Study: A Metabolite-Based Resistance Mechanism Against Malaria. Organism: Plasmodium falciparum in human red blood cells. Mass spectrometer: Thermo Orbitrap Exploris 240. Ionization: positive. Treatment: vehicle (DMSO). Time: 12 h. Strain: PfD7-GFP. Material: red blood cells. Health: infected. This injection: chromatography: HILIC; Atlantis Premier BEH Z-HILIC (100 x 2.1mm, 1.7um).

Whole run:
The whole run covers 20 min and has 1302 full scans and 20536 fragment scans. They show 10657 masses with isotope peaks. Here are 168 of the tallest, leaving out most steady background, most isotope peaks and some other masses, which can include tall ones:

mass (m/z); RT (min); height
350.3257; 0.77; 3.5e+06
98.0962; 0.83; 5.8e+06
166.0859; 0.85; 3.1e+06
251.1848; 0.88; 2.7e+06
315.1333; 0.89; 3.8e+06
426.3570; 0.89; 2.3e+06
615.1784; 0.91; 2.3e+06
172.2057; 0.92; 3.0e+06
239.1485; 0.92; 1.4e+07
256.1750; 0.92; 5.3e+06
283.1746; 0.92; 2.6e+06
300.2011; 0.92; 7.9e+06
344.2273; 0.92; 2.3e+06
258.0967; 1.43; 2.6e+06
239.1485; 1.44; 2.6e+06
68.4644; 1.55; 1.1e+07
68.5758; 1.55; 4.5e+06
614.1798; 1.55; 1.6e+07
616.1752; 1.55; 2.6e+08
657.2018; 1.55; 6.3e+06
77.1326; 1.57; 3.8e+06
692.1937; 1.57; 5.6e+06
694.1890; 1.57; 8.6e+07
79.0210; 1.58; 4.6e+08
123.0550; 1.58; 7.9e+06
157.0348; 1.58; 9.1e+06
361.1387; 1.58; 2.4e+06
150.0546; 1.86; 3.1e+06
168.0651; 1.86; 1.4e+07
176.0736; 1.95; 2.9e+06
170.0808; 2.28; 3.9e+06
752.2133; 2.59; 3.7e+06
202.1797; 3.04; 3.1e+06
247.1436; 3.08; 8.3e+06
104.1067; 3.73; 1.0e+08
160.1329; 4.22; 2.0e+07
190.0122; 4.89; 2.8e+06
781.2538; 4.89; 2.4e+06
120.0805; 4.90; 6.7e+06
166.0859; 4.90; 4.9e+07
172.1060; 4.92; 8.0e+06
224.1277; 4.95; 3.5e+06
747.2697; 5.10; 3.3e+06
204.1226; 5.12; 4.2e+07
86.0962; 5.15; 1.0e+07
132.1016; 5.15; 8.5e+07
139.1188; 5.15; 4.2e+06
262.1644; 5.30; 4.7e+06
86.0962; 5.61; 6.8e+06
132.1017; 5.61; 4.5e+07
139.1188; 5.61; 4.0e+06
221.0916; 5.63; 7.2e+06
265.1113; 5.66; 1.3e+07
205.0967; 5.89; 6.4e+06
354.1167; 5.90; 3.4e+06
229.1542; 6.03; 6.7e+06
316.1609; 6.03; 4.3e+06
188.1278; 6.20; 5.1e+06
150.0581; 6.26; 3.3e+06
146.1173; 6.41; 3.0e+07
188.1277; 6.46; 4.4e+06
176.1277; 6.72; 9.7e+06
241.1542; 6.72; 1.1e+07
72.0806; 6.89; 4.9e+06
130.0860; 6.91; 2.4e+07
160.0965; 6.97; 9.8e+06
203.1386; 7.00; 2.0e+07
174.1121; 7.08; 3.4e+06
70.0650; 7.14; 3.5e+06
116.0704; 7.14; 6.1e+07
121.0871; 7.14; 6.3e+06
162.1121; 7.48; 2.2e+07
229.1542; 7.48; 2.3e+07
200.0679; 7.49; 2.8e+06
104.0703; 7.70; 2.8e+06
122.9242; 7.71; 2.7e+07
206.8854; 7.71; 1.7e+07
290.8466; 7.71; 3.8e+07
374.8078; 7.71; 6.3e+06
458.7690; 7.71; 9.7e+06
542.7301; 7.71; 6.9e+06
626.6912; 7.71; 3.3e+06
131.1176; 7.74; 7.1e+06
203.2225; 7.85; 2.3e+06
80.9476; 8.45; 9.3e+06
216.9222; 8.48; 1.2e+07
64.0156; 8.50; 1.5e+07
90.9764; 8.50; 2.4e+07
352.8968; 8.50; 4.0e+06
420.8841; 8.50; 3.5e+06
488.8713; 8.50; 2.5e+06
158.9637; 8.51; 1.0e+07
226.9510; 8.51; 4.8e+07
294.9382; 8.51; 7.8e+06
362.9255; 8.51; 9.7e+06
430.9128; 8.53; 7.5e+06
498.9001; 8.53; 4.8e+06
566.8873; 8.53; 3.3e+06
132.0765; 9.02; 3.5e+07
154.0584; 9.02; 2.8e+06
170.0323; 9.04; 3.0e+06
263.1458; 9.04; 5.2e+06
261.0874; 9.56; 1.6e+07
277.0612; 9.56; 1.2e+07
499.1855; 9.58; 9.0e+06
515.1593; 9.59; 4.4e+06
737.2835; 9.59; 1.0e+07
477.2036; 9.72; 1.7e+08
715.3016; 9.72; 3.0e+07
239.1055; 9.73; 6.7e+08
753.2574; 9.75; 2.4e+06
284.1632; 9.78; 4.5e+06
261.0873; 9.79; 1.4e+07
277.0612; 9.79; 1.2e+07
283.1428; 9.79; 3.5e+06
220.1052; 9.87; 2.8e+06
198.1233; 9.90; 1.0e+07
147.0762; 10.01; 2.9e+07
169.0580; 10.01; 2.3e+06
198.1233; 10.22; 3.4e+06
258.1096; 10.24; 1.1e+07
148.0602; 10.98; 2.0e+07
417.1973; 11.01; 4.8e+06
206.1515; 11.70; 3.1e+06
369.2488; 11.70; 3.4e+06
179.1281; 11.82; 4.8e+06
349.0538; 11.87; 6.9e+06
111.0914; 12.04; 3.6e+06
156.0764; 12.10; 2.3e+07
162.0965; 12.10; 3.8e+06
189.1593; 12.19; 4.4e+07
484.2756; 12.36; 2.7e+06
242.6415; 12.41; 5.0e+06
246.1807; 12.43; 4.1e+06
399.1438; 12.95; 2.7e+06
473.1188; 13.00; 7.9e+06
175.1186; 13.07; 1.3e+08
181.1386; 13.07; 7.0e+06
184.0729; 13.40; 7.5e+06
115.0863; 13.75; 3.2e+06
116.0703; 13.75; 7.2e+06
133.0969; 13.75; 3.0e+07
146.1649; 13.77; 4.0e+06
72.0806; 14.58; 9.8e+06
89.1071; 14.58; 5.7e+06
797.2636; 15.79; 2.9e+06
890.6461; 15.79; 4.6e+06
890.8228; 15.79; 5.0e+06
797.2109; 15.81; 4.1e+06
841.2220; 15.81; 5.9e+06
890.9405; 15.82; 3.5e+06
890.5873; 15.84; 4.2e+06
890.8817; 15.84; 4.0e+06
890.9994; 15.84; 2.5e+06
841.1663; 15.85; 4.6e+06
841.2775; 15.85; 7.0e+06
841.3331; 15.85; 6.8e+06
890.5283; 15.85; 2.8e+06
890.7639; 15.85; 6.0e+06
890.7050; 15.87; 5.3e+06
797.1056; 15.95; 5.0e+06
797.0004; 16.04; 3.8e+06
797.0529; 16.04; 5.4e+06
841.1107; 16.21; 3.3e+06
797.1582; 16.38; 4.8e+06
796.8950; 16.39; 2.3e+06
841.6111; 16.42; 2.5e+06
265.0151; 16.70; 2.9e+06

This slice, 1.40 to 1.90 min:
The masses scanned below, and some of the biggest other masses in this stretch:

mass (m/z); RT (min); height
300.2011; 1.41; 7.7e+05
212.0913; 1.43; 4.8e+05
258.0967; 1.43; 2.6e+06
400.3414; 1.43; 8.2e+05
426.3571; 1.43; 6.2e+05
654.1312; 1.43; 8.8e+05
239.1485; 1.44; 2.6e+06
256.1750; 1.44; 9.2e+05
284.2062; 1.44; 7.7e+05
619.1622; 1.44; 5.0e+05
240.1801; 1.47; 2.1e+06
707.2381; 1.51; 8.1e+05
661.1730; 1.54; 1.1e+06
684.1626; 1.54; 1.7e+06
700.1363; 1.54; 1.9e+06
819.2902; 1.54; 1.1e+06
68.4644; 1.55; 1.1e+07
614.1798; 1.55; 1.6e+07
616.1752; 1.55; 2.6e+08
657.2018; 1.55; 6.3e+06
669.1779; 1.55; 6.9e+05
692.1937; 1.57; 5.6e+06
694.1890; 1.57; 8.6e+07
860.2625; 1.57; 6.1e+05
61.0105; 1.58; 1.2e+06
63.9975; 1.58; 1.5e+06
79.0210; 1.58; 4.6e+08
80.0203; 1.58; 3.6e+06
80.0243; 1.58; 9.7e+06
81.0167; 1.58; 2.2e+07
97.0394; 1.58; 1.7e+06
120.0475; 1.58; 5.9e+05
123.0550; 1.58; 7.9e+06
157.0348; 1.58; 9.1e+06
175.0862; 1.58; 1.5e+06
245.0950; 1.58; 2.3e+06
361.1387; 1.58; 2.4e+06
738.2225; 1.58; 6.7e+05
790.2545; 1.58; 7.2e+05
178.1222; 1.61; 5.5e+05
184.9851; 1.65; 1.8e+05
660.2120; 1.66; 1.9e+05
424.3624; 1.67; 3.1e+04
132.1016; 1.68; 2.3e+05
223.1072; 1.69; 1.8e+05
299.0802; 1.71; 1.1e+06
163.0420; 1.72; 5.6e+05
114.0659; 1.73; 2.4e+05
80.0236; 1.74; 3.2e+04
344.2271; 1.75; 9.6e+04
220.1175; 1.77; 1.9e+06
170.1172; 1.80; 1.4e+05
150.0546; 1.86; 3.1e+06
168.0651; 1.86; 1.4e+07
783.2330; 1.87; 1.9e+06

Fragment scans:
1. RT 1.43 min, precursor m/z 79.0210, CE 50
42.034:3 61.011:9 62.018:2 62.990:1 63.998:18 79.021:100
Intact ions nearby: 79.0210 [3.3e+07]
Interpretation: Likely Dimethyl sulfoxide, C[S+](C)[O-] (C2H6OS, [M+H]+).
Ranked candidates for C2H6OS [M+H]+:
Dimethyl sulfoxide, C[S+](C)[O-] (0.89)
none of these (0.11)
Annotated peaks:
61.011 = C2H5S+ (loss of H2O)
79.021 = C2H7OS+ precursor

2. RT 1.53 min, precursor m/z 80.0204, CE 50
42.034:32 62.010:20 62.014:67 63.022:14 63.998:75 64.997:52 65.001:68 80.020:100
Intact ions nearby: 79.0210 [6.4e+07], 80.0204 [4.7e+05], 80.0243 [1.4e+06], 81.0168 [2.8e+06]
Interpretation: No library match. Formula: undetermined. The spectrum may be mixed.

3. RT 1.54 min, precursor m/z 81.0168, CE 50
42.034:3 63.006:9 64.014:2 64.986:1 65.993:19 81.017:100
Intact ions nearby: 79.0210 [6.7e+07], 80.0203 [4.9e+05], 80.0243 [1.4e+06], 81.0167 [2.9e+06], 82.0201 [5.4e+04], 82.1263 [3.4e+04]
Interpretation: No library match. Formula: undetermined. Neutral losses: H2O to 63.006. Low-mass fragments fit 42.034 C2H4N+.

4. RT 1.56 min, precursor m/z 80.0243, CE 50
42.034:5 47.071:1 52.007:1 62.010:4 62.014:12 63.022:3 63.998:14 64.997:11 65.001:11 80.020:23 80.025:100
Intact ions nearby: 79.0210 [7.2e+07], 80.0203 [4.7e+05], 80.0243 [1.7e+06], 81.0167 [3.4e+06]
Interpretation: Ion formula C2H7OS+; adduct and structure open. What was isolated is the M+1 isotope of that ion.

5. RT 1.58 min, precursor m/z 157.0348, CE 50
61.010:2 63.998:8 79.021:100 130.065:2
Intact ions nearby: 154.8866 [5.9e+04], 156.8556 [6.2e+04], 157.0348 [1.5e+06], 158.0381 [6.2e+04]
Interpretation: Appears at about the same time as scan 1, and together they fit one molecule, C2H6OS, as [M+H]+ there and [2M+H]+ here. The ion is then C4H13O2S2+.
Annotated peaks:
79.021 = C2H7OS+ (loss of C2H6OS)

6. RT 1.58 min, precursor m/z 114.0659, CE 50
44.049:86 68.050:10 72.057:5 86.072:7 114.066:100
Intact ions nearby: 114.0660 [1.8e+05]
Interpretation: Likely Creatinine, CN1CC(=O)NC1=N (C4H7N3O, [M+H]+).
Ranked candidates for C4H7N3O [M+H]+:
Creatinine, CN1CC(=O)NC1=N (0.85)
none of these (0.15)
Annotated peaks:
44.049 = C2H6N+ (loss of C2H2N2O)
86.072 = C3H8N3+ (loss of CO)
114.066 = C4H8N3O+ precursor

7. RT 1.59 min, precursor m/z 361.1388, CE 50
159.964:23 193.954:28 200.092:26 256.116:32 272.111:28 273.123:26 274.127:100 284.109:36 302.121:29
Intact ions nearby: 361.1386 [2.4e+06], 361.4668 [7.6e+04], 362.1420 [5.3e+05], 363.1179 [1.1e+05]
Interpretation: Ion formula C18H21N2O6+; adduct and structure open. A better scan would help confirm this.

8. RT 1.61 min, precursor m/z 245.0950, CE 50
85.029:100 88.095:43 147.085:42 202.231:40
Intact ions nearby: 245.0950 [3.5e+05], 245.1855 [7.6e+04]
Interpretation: Best ion formula, uncertain: C10H17N2O3S+.
Annotated peaks:
85.029 = C4H5O2+ (loss of C6H12N2OS)
147.085 = C7H15OS+ (loss of C3H2N2O2)

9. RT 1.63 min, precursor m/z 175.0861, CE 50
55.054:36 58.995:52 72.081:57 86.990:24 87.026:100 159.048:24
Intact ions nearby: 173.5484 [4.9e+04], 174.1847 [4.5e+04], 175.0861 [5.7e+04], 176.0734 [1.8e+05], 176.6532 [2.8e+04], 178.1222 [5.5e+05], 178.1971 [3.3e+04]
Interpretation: Ion formula C10H11N2O+; adduct and structure open. A better scan would help confirm this. Some main peaks are unassigned, so the spectrum may be mixed.

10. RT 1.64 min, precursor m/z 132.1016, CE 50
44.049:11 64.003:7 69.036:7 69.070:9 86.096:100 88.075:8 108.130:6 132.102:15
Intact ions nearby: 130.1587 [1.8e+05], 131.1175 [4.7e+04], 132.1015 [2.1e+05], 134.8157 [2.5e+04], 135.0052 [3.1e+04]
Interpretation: [M+H]+ of C6H13NO2; probably Leucine, CC(C)CC(N)C(=O)O or a near isomer. Class: Carboxylic acids and derivatives.
Annotated peaks:
44.049 = C2H6N+ (loss of C4H8O2)
69.070 = C5H9+ (loss of CH5NO2)
86.096 = C5H12N+ (loss of CH2O2)
88.075 = C4H10NO+ (loss of C2H4O)
132.102 = C6H14NO2+ precursor

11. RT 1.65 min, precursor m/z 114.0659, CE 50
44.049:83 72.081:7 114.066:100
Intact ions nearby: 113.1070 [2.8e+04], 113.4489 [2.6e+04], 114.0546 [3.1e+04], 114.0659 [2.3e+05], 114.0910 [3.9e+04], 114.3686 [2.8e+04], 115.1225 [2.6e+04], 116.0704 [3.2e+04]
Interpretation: Ion C4H8N3O+, likely [M+H]+ of C4H7N3O; structure open. A better scan would help confirm this.
Ranked candidates for C4H7N3O [M+H]+:
Creatinine, CN1CC(=O)NC1=N (0.33)
none of these (0.67)
Annotated peaks:
44.049 = C2H6N+ (loss of C2H2N2O)
114.066 = C4H8N3O+ precursor

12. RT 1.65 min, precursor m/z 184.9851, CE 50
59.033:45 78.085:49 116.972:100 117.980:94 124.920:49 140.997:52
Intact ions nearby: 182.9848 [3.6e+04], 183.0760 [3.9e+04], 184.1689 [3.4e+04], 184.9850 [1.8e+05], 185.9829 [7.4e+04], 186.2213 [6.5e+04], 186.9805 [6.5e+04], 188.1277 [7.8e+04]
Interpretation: Likely inorganic or metal-containing ion. A better scan would help confirm this.

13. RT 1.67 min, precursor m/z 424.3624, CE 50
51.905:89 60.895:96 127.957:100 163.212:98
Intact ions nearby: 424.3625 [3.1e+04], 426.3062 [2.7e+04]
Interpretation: Best ion formula, uncertain: C22H50NO6+. A better scan would help confirm this. Some main peaks are unassigned, so the spectrum may be mixed.

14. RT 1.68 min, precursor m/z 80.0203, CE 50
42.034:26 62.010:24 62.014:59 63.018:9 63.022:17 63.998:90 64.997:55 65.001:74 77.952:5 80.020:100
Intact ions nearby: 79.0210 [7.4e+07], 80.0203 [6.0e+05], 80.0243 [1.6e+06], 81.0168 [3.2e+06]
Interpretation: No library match. Formula: undetermined. The spectrum may be mixed.

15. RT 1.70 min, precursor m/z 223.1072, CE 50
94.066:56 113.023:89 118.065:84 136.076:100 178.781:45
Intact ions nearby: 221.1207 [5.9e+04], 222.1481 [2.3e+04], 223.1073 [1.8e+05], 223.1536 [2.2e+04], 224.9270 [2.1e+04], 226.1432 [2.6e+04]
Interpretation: Ion formula C11H15N2O3+; adduct and structure open.
Annotated peaks:
94.066 = C6H8N+ (loss of C5H7NO3)
113.023 = C5H5O3+ (loss of C6H10N2)
118.065 = C8H8N+ (loss of C3H7NO3)
136.076 = C8H10NO+ (loss of C3H5NO2)

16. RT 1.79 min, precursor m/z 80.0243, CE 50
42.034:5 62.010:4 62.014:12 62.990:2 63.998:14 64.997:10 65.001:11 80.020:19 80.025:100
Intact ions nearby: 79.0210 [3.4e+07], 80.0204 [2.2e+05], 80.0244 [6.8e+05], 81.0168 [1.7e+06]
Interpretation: Ion formula C2H7OS+; adduct and structure open. What was isolated is the M+1 isotope of that ion.

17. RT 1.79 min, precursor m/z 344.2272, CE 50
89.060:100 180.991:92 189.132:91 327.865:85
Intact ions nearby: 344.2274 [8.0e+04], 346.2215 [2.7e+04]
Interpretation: Likely heptaethylene glycol, OCCOCCOCCOCCOCCOCCOCCO (C14H30O8, [M+NH4]+). Some main peaks are unassigned, so the spectrum may be mixed.

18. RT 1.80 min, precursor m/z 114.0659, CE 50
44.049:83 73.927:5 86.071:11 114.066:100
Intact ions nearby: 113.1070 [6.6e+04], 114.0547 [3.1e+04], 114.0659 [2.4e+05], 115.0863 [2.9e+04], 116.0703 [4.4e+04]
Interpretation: Ion C4H8N3O+, likely [M+H]+ of C4H7N3O; structure open.
Ranked candidates for C4H7N3O [M+H]+:
Creatinine, CN1CC(=O)NC1=N (0.37)
none of these (0.63)
Annotated peaks:
44.049 = C2H6N+ (loss of C2H2N2O)
86.071 = C3H8N3+ (loss of CO)
114.066 = C4H8N3O+ precursor

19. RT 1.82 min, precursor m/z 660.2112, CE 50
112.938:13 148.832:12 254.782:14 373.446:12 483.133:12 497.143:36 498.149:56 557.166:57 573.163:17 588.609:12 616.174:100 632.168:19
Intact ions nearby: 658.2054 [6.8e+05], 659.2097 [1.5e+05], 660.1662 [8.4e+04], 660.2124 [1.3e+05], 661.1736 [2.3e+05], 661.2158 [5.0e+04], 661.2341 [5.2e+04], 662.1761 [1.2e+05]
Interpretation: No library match. Formula candidates: C39H32F2N3O3S+ 0.37; C42H31FN3O2S+ 0.32.

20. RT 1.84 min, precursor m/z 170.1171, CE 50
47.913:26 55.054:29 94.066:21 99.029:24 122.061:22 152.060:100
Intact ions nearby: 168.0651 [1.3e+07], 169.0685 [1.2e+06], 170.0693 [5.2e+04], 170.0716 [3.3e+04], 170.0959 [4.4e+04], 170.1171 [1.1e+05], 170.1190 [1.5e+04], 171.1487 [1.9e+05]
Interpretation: Best ion formula, uncertain: C9H16NO2+. Some main peaks are unassigned, so the spectrum may be mixed. The spectrum may be mixed.

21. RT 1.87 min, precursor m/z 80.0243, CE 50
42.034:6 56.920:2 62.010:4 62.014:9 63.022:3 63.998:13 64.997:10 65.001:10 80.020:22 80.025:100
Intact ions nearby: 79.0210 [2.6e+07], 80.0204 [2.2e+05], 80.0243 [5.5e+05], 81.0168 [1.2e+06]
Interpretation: Ion formula C2H7OS+; adduct and structure open. What was isolated is the M+1 isotope of that ion.

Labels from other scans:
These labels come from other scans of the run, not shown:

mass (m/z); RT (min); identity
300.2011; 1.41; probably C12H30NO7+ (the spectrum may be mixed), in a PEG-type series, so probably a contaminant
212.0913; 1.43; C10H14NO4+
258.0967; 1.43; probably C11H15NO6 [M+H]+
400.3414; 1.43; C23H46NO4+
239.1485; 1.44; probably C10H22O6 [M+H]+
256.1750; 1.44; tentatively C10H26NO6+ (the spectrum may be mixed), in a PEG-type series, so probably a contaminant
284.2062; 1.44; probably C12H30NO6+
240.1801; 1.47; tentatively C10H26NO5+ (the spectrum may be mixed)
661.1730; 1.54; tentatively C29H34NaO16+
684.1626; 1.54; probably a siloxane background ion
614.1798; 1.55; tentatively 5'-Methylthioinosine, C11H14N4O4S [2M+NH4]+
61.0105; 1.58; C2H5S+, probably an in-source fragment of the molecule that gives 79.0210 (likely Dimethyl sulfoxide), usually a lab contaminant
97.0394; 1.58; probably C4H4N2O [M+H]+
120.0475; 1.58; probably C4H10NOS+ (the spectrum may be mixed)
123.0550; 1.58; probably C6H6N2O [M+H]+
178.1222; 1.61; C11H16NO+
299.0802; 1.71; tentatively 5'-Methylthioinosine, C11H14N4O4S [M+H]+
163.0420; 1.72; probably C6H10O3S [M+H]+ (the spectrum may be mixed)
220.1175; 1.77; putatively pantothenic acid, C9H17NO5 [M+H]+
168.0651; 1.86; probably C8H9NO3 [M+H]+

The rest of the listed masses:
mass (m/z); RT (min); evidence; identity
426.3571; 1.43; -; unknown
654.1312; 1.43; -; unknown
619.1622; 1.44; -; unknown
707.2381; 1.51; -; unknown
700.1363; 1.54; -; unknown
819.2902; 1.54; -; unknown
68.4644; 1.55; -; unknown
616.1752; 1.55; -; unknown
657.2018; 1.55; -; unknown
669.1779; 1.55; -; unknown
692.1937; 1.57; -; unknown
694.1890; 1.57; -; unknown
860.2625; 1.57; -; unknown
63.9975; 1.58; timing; probably an in-source fragment of the molecule that gives 79.0210 (likely Dimethyl sulfoxide), usually a lab contaminant
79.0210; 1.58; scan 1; likely Dimethyl sulfoxide, C2H6OS [M+H]+, usually a lab contaminant
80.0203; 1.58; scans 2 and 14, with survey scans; probably an isotope peak of 79.0210
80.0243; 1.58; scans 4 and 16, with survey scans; probably an isotope peak of 79.0210
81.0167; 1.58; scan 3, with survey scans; probably an isotope peak of 79.0210
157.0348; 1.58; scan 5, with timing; probably [2M+H]+ of the molecule that gives 79.0210 (likely Dimethyl sulfoxide), usually a lab contaminant
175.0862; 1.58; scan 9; probably C10H11N2O+ (the spectrum may be mixed)
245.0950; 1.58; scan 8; tentatively C10H17N2O3S+
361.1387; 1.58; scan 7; probably C18H21N2O6+
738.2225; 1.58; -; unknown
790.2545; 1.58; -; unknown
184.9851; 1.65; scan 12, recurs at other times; probably an inorganic or metal-containing ion (perhaps background, or a peak's tail)
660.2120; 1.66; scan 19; unknown
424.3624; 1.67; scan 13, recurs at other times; tentatively C22H50NO6+ (the spectrum may be mixed) (perhaps background, or a peak's tail)
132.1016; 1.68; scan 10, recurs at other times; likely Leucine or an isomer, C6H13NO2 [M+H]+ (perhaps background, or a peak's tail)
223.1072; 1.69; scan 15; C11H15N2O3+
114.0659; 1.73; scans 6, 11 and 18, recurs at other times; likely Creatinine, C4H7N3O [M+H]+ (perhaps background, or a peak's tail)
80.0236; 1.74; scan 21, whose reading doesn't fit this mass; unknown
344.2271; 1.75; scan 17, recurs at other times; likely heptaethylene glycol, C14H30O8 [M+NH4]+ (the spectrum may be mixed), usually a lab contaminant (perhaps background, or a peak's tail)
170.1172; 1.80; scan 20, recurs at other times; tentatively C9H16NO2+ (the spectrum may be mixed) (perhaps background, or a peak's tail)
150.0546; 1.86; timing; probably [M+H-H2O]+ of the molecule that gives 168.0651 (C8H9NO3)
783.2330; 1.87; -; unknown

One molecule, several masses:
- At 1.58 min, 4 masses probably come from one molecule, likely Dimethyl sulfoxide (C2H6OS), usually a lab contaminant: 79.0210 [M+H]+, 157.0348 [2M+H]+, 61.0105 fragment and 63.9975 fragment.
- At 1.86 min, 2 masses probably come from one molecule, C8H9NO3: 168.0651 [M+H]+ and 150.0546 [M+H-H2O]+.